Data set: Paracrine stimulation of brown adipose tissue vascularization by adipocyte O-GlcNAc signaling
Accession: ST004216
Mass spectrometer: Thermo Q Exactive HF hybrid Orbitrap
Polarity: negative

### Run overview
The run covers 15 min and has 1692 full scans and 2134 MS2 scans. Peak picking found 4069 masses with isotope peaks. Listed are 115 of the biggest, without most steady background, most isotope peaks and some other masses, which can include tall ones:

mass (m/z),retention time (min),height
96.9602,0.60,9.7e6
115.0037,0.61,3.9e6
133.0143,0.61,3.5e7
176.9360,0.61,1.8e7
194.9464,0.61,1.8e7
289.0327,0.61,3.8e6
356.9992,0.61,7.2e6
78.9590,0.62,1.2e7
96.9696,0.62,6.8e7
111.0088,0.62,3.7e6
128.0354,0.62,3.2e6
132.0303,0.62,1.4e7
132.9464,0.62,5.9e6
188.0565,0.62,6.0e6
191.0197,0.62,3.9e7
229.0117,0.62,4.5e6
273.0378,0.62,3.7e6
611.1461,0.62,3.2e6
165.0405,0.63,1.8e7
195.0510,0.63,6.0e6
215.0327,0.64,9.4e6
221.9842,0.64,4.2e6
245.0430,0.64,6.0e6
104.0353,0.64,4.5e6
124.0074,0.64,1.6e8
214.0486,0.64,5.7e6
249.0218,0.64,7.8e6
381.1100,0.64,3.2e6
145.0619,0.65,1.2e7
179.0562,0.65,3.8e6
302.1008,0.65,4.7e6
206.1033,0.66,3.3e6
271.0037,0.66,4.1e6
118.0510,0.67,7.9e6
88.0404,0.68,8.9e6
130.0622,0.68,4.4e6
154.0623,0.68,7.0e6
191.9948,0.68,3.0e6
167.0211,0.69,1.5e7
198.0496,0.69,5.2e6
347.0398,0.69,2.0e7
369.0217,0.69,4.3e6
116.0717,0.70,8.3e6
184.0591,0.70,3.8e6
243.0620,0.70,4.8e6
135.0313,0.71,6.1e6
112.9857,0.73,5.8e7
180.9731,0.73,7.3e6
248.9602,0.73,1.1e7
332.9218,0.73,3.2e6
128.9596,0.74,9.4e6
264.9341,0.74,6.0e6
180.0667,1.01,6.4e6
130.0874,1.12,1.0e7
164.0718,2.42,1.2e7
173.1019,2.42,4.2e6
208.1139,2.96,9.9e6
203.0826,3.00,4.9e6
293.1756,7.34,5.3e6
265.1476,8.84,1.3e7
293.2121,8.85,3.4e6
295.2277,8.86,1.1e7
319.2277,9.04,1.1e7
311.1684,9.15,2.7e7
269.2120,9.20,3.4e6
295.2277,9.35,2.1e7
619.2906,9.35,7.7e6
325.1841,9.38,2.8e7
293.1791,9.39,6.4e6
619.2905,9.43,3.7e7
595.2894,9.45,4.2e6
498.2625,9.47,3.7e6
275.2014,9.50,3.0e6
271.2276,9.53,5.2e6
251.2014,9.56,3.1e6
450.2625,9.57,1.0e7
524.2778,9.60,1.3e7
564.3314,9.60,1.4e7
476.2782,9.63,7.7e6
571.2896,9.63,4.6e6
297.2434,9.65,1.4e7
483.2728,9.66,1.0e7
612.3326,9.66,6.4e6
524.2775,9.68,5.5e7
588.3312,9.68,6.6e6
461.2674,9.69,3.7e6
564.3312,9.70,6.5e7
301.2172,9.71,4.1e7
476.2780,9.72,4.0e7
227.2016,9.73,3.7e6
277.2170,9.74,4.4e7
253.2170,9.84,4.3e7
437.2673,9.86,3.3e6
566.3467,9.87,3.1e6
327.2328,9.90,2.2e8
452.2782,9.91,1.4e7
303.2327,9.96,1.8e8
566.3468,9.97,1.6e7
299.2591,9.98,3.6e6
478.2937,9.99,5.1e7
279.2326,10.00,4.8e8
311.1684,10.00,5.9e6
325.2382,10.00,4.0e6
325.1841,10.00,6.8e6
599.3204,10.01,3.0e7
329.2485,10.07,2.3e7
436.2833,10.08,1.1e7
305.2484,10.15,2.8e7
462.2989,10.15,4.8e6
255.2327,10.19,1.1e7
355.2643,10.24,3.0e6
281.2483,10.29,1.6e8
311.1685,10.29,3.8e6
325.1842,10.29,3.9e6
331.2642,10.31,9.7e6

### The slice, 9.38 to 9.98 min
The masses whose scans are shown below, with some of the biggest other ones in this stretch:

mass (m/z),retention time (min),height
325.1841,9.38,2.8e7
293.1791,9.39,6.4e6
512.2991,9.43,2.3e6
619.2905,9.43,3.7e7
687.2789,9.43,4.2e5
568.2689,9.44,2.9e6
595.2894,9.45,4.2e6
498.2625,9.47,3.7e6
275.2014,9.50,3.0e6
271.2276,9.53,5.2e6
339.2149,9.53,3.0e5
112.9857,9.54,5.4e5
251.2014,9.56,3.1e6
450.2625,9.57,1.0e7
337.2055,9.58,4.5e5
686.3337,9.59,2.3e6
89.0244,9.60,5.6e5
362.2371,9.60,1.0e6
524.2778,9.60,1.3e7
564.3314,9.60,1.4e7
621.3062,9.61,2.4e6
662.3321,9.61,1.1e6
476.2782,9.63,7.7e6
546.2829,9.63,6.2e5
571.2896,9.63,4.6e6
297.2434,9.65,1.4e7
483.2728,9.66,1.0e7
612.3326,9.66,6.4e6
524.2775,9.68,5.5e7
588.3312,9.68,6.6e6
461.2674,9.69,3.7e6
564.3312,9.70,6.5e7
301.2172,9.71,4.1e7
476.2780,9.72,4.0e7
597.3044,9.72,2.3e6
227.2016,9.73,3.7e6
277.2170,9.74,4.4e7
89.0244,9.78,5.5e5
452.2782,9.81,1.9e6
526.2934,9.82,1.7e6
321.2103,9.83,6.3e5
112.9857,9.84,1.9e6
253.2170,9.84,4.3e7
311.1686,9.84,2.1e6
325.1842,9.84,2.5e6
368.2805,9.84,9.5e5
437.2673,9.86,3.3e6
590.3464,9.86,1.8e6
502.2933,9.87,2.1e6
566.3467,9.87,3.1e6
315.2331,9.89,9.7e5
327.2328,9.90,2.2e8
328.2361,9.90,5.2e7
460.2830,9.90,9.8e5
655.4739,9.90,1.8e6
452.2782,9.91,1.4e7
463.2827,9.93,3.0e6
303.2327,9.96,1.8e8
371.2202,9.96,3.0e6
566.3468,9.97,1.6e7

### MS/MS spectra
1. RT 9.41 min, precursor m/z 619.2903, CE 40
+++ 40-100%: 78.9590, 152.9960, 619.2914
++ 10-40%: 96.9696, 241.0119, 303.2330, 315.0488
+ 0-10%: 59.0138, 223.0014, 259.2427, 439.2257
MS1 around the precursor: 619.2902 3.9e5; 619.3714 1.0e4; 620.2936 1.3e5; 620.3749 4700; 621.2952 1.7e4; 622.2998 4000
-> Lipid: LPI 20:4 (C29H49O12P, [M-H]-). Double-bond position and branching are not determined.
Annotated peaks: 619.2914 = C29H48O12P- precursor; 439.2257 = C23H36O6P- loss of C6H12O6; 315.0488 = C9H16O10P-; 303.2330 = C20H31O2-; 241.0119 = C6H10O8P-; 152.9960 = C3H6O5P-; 96.9696 = H2O4P-; 78.9590 = O3P-

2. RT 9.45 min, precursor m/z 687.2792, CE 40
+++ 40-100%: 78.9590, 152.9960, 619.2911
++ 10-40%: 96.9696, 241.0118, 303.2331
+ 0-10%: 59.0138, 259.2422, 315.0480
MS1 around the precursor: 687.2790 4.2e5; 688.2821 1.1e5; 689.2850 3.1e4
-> Appears at about the same time as scan 1, and the two masses fit one molecule, C29H49O12P, as [M-H]- there and [M-H+HCOONa]- here. A weak lead: LPI 20:4, C29H49O12P, [M-H+HCOONa]-. This ion alone may not settle the call. (p = 0.59).
Annotated peaks: 619.2911 = C29H48O12P- loss of CHNaO2; 303.2331 = C20H31O2-; 96.9696 = H2O4P-; 78.9590 = O3P-

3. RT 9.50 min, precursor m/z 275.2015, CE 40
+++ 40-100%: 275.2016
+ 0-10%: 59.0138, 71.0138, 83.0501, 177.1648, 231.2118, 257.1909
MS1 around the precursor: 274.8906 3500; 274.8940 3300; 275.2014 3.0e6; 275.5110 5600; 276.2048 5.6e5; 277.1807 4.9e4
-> A weak lead: FA 18:4, C18H28O2, [M-H]-. (p = 0.57).
Annotated peaks: 275.2016 = C18H27O2- precursor; 257.1909 = C18H25O- loss of H2O; 231.2118 = C17H27- loss of CO2; 177.1648 = C13H21- loss of C5H6O2; 83.0501 = C5H7O- loss of C13H20O; 71.0138 = C3H3O2-; 59.0138 = C2H3O2-

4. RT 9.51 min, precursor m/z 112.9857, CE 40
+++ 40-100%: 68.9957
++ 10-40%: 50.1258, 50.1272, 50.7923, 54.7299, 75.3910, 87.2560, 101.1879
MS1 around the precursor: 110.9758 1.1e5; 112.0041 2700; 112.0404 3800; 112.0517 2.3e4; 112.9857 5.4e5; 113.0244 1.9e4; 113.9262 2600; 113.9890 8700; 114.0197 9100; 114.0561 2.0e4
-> Likely formula C2HF3O2 ([M-H]-, ion C2F3O2-). A better scan would help confirm this. (p = 0.91).
Structure candidates for C2HF3O2 [M-H]-, most likely first: Trifluoroacetic acid, O=C(O)C(F)(F)F: 0.26; 2,2-difluoro-2-hydroxyacetyl fluoride, O=C(F)C(O)(F)F: 0.04; none of these: 0.70
Annotated peaks: 68.9957 = CF3- loss of CO2

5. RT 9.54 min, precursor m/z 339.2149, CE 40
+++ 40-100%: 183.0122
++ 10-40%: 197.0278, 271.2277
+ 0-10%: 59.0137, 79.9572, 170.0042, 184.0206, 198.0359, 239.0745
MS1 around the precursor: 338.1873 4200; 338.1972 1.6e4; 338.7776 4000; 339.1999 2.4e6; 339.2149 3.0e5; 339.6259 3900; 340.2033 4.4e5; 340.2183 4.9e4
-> Best ion formula, uncertain: C17H32NaO5-. This ion alone may not settle the call. The spectrum may be mixed.

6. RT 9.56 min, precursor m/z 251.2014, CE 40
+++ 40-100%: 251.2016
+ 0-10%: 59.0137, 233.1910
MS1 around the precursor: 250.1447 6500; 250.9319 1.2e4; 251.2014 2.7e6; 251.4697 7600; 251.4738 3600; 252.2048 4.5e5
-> A weak lead: FA 16:2, C16H28O2, [M-H]-. (p = 0.55).
Annotated peaks: 251.2016 = C16H27O2- precursor; 233.1910 = C16H25O- loss of H2O; 59.0137 = C2H3O2- loss of C14H24

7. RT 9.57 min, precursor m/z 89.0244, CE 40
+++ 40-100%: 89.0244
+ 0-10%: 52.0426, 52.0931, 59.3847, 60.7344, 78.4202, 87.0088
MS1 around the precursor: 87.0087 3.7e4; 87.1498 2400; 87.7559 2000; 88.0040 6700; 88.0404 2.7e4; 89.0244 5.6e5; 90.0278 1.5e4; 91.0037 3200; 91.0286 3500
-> Ion formula C3H5O3-; adduct and structure open. A better scan would help confirm this.

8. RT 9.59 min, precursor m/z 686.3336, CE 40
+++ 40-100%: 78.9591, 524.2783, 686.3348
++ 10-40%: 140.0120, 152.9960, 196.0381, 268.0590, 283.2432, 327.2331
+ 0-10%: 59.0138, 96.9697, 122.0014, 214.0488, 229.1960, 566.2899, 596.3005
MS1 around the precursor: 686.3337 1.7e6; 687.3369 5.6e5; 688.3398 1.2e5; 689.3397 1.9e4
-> Best ion formula, uncertain: C33H53NO12P-. (p = 0.69).
Structure candidates for C33H54NO12P [M-H]-, most likely first: CCC=CCC=CCC=CCC=CCC=CCC=CCCC(=O)OCC(O)COP(=O)(O)OCCNCC1(O)OCC(O)C(O)C1O: 0.32; CCC=CCC=CCC=CCC=CCC=CCC=CCCC(=O)OC(CO)COP(=O)(O)OCCNCC1(O)OCC(O)C(O)C1O: 0.27; none of these: 0.41
Annotated peaks: 686.3348 = C33H53NO12P- precursor; 524.2783 = C27H43NO7P- loss of C6H10O5; 327.2331 = C22H31O2-; 283.2432 = C21H31-; 268.0590 = C8H15NO7P-; 214.0488 = C5H13NO6P-; 196.0381 = C5H11NO5P-; 152.9960 = C3H6O5P-; 140.0120 = C2H7NO4P-; 78.9591 = O3P-; 59.0138 = C2H3O2-

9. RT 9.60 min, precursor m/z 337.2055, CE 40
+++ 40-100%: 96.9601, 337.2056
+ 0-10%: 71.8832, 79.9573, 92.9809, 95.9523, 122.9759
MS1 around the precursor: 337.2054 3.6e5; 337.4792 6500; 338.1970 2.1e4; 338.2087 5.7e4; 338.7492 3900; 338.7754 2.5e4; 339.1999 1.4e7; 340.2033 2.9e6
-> [M-H]- of C16H34O5S; probably 2-tetradecoxyethyl hydrogen sulfate, CCCCCCCCCCCCCCOCCOS(=O)(=O)O or a near isomer. (p = 0.79). Likely class: Organic sulfuric acids and derivatives.
Annotated peaks: 337.2056 = C16H33O5S- precursor; 96.9601 = HO4S-

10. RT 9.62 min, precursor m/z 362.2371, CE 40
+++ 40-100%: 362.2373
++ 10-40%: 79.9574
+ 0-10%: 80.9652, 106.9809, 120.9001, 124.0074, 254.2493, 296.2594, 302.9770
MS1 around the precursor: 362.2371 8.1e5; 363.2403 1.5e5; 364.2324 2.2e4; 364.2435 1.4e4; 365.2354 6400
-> [M-H]- of C18H37NO4S; probably Tau-C16:0, CCCCCCCCCCCCCCCC(=O)NCCS(=O)(=O)O or a near isomer. (p = 0.81). Likely class: Fatty Acyls.
Annotated peaks: 362.2373 = C18H36NO4S- precursor; 124.0074 = C2H6NO3S-; 106.9809 = C2H3O3S-; 80.9652 = HO3S-

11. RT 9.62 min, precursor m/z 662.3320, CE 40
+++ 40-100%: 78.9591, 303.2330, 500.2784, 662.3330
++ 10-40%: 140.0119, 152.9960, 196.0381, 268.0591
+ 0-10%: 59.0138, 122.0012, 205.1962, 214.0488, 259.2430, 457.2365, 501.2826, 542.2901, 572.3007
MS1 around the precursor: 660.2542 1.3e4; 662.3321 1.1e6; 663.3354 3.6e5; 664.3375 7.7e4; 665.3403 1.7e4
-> Likely formula C31H54NO12P ([M-H]-, ion C31H53NO12P-). (p = 0.75).
Structure candidates for C31H54NO12P [M-H]-, most likely first: CCCCCC=CCC=CCC=CCC=CCCCC(=O)OCC(O)COP(=O)(O)OCCNCC1(O)OCC(O)C(O)C1O (in silico): 0.07; CCCCCC=CCC=CCC=CCC=CCCCC(=O)OC(CO)COP(=O)(O)OCCNCC1(O)OCC(O)C(O)C1O (in silico): 0.06; none of these: 0.87
Annotated peaks: 662.3330 = C31H53NO12P- precursor; 500.2784 = C25H43NO7P- loss of C6H10O5; 303.2330 = C20H31O2-; 268.0591 = C8H15NO7P-; 259.2430 = C19H31-; 214.0488 = C5H13NO6P-; 196.0381 = C5H11NO5P-; 152.9960 = C3H6O5P-; 140.0119 = C2H7NO4P-; 78.9591 = O3P-; 59.0138 = C2H3O2-

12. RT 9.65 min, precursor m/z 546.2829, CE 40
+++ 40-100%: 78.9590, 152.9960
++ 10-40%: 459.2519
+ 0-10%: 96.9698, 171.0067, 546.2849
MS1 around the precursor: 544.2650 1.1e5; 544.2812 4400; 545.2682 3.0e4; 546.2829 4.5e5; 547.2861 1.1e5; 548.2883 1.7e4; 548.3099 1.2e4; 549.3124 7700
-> Best ion formula, uncertain: C26H45NO9P-. (p = 0.83). Likely class: Glycerophospholipids.
Annotated peaks: 546.2849 = C26H45NO9P- precursor; 459.2519 = C23H40O7P- loss of C3H5NO2; 152.9960 = C3H6O5P-; 96.9698 = H2O4P-; 78.9590 = O3P-

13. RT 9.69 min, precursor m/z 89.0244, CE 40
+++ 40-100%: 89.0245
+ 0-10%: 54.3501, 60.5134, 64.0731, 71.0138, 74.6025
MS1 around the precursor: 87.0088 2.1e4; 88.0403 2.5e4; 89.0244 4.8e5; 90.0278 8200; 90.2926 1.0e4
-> Ion formula C3H5O3-; adduct and structure open. A better scan would help confirm this.

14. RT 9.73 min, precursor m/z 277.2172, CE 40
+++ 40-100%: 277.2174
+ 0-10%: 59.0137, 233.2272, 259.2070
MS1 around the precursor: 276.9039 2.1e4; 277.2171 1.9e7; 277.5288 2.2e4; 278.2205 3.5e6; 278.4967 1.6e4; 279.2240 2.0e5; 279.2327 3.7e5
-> Likely formula C18H30O2 ([M-H]-, ion C18H29O2-). (p = 1.00). Likely class: Fatty Acyls.
Annotated peaks: 277.2174 = C18H29O2- precursor; 259.2070 = C18H27O- loss of H2O; 233.2272 = C17H29- loss of CO2; 59.0137 = C2H3O2-

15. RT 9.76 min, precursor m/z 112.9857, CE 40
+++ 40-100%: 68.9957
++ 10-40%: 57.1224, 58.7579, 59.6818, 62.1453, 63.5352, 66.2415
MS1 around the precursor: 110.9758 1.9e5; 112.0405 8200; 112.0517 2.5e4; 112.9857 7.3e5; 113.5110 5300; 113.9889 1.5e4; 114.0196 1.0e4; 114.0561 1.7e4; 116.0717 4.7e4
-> Tentatively Trifluoroacetic acid, O=C(O)C(F)(F)F (C2HF3O2, [M-H]-). (p = 0.54). Likely class: Carboxylic acids and derivatives. A better scan would help confirm this.
Structure candidates for C2HF3O2 [M-H]-, most likely first: Trifluoroacetic acid, O=C(O)C(F)(F)F: 0.54; 2,2-difluoro-2-hydroxyacetyl fluoride, O=C(F)C(O)(F)F: 0.09; difluoromethyl carbonofluoridate, O=C(F)OC(F)F: 0.05; none of these: 0.32
Annotated peaks: 68.9957 = CF3- loss of CO2

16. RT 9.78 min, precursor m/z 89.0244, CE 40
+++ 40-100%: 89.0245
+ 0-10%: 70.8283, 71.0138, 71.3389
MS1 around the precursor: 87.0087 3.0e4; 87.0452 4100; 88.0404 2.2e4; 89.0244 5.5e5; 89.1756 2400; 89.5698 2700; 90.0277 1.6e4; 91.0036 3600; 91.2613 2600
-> Ion formula C3H5O3-; adduct and structure open. A better scan would help confirm this.

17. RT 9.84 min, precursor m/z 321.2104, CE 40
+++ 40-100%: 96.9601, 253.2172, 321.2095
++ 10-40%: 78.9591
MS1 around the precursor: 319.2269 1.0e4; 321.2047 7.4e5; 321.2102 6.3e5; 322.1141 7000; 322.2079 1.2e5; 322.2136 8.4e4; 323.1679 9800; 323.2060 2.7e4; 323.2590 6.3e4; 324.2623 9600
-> [M-H]- of C16H34O4S; probably Hexadecyl sulfate, CCCCCCCCCCCCCCCCOS(=O)(=O)O or a near isomer. (p = 0.73) Likely class: Organic sulfuric acids and derivatives. The spectrum may be mixed.
Structure candidates for C16H34O4S [M-H]-, most likely first: Hexadecyl sulfate, CCCCCCCCCCCCCCCCOS(=O)(=O)O: 0.35; 2-hexyldecyl hydrogen sulfate, CCCCCCCCC(CCCCCC)COS(=O)(=O)O: 0.09; 7-methylpentadecyl hydrogen sulfate, CCCCCCCCC(C)CCCCCCOS(=O)(=O)O: 0.08; 8-methylpentadecyl hydrogen sulfate, CCCCCCCC(C)CCCCCCCOS(=O)(=O)O: 0.06; hexadecan-8-yl hydrogen sulfate, CCCCCCCCC(CCCCCCC)OS(=O)(=O)O: 0.06; none of these: 0.36
Annotated peaks: 321.2095 = C16H33O4S- precursor; 253.2172 = C16H29O2-; 96.9601 = HO4S-

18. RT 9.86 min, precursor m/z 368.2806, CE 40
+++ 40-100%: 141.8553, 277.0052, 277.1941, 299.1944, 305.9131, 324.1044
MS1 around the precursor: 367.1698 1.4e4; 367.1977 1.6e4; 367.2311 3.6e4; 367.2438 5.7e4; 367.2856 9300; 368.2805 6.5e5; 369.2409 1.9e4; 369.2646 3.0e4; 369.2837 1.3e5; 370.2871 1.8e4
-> Best ion formula, uncertain: C21H38NO4-.

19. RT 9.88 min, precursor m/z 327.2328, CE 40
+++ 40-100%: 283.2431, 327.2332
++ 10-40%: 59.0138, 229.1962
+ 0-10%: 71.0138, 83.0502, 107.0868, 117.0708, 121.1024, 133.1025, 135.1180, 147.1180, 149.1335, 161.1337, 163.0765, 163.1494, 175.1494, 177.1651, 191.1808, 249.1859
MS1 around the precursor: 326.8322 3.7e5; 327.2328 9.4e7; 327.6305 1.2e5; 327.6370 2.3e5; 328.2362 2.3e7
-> [M-H]- of FA 22:6, C22H32O2; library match, given at the level the spectrum supports. Belongs to fatty acid.
Annotated peaks: 327.2332 = C22H31O2- precursor; 283.2431 = C21H31- loss of CO2; 249.1859 = C16H25O2- loss of C6H6; 229.1962 = C17H25- loss of C5H6O2; 191.1808 = C14H23- loss of C8H8O2; 177.1651 = C13H21- loss of C9H10O2; 175.1494 = C13H19- loss of C9H12O2; 163.1494 = C12H19- loss of C10H12O2; 163.0765 = C10H11O2- loss of C12H20; 161.1337 = C12H17- loss of C10H14O2; 149.1335 = C11H17- loss of C11H14O2; 147.1180 = C11H15- loss of C11H16O2; 135.1180 = C10H15- loss of C12H16O2; 133.1025 = C10H13- loss of C12H18O2; 121.1024 = C9H13-; 117.0708 = C9H9-; 107.0868 = C8H11-; 83.0502 = C5H7O-; 71.0138 = C3H3O2-; 59.0138 = C2H3O2-

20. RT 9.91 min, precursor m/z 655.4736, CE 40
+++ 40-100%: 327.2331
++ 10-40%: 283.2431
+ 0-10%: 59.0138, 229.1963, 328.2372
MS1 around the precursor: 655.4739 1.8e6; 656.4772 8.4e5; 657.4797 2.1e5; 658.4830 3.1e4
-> Elutes with scan 19, and the two masses fit one molecule, C22H32O2, as [M-H]- there and [2M-H]- here. So this ion is probably C44H63O4-.
Annotated peaks: 327.2331 = C22H31O2-; 283.2431 = C21H31-; 229.1963 = C17H25-; 59.0138 = C2H3O2-

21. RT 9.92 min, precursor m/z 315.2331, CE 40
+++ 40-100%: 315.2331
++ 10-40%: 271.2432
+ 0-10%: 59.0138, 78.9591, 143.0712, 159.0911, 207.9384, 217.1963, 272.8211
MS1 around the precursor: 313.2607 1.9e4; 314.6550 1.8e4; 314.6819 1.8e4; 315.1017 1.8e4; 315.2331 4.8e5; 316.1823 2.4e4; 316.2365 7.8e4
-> A weak lead: FA 21:5, C21H32O2, [M-H]-. (p = 0.60).
Annotated peaks: 315.2331 = C21H31O2- precursor; 271.2432 = C20H31- loss of CO2; 217.1963 = C16H25- loss of C5H6O2; 59.0138 = C2H3O2-

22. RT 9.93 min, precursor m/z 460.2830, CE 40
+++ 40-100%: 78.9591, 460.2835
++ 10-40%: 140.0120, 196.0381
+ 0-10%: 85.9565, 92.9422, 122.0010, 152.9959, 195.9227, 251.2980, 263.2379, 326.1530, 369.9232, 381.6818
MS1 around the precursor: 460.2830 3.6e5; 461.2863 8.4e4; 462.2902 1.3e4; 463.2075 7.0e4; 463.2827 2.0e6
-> A weak lead: LPE O-18:3, C23H44NO6P, [M-H]-. (p = 0.60).
Annotated peaks: 460.2835 = C23H43NO6P- precursor; 263.2379 = C18H31O- loss of C5H12NO5P; 196.0381 = C5H11NO5P-; 140.0120 = C2H7NO4P-; 78.9591 = O3P-

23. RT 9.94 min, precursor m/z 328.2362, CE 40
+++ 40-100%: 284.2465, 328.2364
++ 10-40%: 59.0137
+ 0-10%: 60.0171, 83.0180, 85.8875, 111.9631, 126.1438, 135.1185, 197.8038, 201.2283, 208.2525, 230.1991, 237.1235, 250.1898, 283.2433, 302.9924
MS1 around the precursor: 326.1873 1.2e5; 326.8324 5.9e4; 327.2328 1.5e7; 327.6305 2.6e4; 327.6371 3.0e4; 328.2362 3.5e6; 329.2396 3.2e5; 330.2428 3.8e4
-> Ion formula C22H31O2-; adduct and structure open. The selected precursor is its M+1 isotope peak.

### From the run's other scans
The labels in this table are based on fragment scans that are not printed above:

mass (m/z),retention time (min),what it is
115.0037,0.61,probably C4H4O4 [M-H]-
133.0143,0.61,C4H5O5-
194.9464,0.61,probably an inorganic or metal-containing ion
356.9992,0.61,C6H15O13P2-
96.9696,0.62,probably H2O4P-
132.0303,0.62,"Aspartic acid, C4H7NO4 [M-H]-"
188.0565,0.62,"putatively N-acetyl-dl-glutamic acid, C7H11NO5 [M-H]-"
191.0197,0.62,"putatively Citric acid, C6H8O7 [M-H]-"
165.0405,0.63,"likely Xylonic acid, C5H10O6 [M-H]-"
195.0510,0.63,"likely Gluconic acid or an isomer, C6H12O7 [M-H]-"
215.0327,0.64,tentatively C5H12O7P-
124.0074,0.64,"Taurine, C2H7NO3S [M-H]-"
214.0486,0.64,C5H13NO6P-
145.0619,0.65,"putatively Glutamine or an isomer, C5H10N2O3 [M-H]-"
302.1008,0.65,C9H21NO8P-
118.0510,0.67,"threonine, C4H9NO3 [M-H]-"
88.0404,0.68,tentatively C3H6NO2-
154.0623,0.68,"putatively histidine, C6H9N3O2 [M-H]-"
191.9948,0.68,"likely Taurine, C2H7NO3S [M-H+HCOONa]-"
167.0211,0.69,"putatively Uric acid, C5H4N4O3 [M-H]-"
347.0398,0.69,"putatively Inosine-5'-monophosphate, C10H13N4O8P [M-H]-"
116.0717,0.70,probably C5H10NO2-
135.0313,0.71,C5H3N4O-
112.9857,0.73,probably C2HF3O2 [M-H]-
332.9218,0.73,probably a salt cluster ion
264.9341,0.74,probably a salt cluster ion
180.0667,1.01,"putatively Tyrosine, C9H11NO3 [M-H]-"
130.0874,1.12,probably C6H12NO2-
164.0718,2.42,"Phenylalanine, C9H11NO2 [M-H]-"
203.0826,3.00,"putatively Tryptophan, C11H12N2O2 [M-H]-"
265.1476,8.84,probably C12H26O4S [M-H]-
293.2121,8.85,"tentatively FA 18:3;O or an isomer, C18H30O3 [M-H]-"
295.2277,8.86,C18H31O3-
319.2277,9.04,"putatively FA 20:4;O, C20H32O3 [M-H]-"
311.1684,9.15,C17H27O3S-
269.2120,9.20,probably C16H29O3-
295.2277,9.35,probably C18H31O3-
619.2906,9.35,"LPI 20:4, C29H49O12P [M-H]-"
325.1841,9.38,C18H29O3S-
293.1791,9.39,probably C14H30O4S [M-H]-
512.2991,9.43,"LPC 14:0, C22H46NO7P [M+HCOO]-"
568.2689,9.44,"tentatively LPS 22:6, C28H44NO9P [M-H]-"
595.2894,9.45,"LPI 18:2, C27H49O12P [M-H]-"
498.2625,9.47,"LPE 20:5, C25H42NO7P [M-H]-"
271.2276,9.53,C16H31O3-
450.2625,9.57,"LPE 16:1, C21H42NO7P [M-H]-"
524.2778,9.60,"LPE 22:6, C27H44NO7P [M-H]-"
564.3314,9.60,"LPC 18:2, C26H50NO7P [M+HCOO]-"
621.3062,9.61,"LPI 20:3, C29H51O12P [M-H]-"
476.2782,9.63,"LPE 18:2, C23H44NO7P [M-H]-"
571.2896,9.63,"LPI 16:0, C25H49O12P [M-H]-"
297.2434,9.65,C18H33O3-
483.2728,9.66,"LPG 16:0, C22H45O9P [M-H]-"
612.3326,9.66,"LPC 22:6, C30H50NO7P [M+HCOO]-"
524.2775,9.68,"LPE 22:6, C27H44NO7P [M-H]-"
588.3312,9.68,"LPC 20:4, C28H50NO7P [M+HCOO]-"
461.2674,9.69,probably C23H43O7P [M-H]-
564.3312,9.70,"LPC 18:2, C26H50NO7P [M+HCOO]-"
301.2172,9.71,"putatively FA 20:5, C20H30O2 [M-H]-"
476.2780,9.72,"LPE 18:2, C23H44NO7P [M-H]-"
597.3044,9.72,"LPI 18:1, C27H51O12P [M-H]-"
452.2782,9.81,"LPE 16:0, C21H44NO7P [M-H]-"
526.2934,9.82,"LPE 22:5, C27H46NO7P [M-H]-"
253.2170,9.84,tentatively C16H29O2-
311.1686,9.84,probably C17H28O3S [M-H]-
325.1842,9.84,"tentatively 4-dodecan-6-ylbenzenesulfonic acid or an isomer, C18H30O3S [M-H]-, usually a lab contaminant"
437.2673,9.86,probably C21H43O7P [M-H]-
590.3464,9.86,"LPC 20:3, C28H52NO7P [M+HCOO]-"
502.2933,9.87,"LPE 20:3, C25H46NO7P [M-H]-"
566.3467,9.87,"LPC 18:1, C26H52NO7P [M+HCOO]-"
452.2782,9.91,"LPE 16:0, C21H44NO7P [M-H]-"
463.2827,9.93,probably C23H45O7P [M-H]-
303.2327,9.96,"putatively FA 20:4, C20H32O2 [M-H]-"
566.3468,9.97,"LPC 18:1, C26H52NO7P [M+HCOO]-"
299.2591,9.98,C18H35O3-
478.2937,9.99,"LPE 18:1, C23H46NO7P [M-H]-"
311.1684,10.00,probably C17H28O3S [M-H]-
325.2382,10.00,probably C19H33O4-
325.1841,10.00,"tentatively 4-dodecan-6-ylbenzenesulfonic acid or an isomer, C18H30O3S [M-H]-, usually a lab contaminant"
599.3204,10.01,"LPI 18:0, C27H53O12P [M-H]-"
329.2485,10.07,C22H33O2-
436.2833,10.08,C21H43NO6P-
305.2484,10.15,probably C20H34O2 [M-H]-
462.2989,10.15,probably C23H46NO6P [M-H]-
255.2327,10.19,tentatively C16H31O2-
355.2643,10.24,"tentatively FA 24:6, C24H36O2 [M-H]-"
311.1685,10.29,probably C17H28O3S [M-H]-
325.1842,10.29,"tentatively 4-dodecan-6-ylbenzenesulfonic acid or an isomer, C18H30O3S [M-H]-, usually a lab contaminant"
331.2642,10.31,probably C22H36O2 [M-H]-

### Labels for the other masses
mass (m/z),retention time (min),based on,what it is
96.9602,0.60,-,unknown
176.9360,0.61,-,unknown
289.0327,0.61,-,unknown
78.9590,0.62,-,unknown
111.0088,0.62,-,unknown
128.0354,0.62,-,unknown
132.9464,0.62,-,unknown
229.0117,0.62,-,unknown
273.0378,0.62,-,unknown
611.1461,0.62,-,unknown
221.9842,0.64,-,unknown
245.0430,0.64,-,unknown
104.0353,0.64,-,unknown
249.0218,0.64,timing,probably [2M-H]- of the molecule that gives 124.0074 (Taurine)
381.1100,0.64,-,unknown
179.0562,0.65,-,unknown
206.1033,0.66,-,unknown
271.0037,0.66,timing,probably [2M+Na-2H]- of the molecule that gives 124.0074 (Taurine)
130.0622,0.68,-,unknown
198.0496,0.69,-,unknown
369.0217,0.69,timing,probably [M+Na-2H]- of the molecule that gives 347.0398 (putatively Inosine-5'-monophosphate)
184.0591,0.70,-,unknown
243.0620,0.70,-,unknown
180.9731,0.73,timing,probably [M-H+HCOONa]- of the molecule that gives 112.9857 (C2HF3O2)
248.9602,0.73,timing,probably [2M+Na-2H]- of the molecule that gives 112.9857 (C2HF3O2)
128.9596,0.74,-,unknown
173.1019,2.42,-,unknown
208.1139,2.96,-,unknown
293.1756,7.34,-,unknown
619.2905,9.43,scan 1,"LPI 20:4, C29H49O12P [M-H]-"
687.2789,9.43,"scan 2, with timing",probably [M-H+HCOONa]- of the molecule that gives 619.2905 (LPI 20:4)
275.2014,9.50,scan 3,"tentatively FA 18:4, C18H28O2 [M-H]-"
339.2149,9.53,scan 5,tentatively C17H32NaO5- (the spectrum may be mixed)
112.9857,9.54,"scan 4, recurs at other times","probably C2HF3O2 [M-H]- (perhaps background, or a peak's tail)"
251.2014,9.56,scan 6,"tentatively FA 16:2, C16H28O2 [M-H]-"
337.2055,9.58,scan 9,"likely 2-tetradecoxyethyl hydrogen sulfate or an isomer, C16H34O5S [M-H]-, usually a lab contaminant"
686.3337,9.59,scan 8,tentatively C33H53NO12P-
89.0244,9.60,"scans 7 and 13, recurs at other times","probably C3H5O3- (perhaps background, or a peak's tail)"
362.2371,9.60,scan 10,"likely Tau-C16:0 or an isomer, C18H37NO4S [M-H]-"
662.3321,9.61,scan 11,probably C31H54NO12P [M-H]-
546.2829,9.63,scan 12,tentatively C26H45NO9P-
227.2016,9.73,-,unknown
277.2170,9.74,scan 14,probably C18H30O2 [M-H]-
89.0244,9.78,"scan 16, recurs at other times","probably C3H5O3- (perhaps background, or a peak's tail)"
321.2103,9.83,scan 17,"likely Hexadecyl sulfate or an isomer, C16H34O4S [M-H]- (the spectrum may be mixed), usually a lab contaminant"
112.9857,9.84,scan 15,"tentatively Trifluoroacetic acid, C2HF3O2 [M-H]-, usually a lab contaminant"
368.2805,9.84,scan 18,tentatively C21H38NO4-
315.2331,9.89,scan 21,"tentatively FA 21:5, C21H32O2 [M-H]-"
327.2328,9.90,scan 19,"putatively FA 22:6, C22H32O2 [M-H]-"
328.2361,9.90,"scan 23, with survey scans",probably an isotope peak of 327.2328
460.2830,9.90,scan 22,"tentatively LPE O-18:3, C23H44NO6P [M-H]-"
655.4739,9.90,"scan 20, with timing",probably [2M-H]- of the molecule that gives 327.2328 (putatively FA 22:6)
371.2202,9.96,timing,probably [M-H+HCOONa]- of the molecule that gives 303.2327 (putatively FA 20:4)
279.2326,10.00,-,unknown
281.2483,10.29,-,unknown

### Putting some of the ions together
- At 0.64 min, 3 masses probably come from one molecule, Taurine (C2H7NO3S): 124.0074 [M-H]-, 249.0218 [2M-H]- and 271.0037 [2M+Na-2H]-.
- At 0.69 min, 2 masses probably come from one molecule, putatively Inosine-5'-monophosphate (C10H13N4O8P): 347.0398 [M-H]- and 369.0217 [M+Na-2H]-.
- At 0.73 min, 3 masses probably come from one molecule, C2HF3O2: 112.9857 [M-H]-, 180.9731 [M-H+HCOONa]- and 248.9602 [2M+Na-2H]-.
- At 9.43 min, 2 masses probably come from one molecule, LPI 20:4 (C29H49O12P): 619.2905 [M-H]- and 687.2789 [M-H+HCOONa]-.
- At 9.90 min, 2 masses probably come from one molecule, putatively FA 22:6 (C22H32O2): 327.2328 [M-H]- and 655.4739 [2M-H]-.
- At 9.96 min, 2 masses probably come from one molecule, putatively FA 20:4 (C20H32O2): 303.2327 [M-H]- and 371.2202 [M-H+HCOONa]-.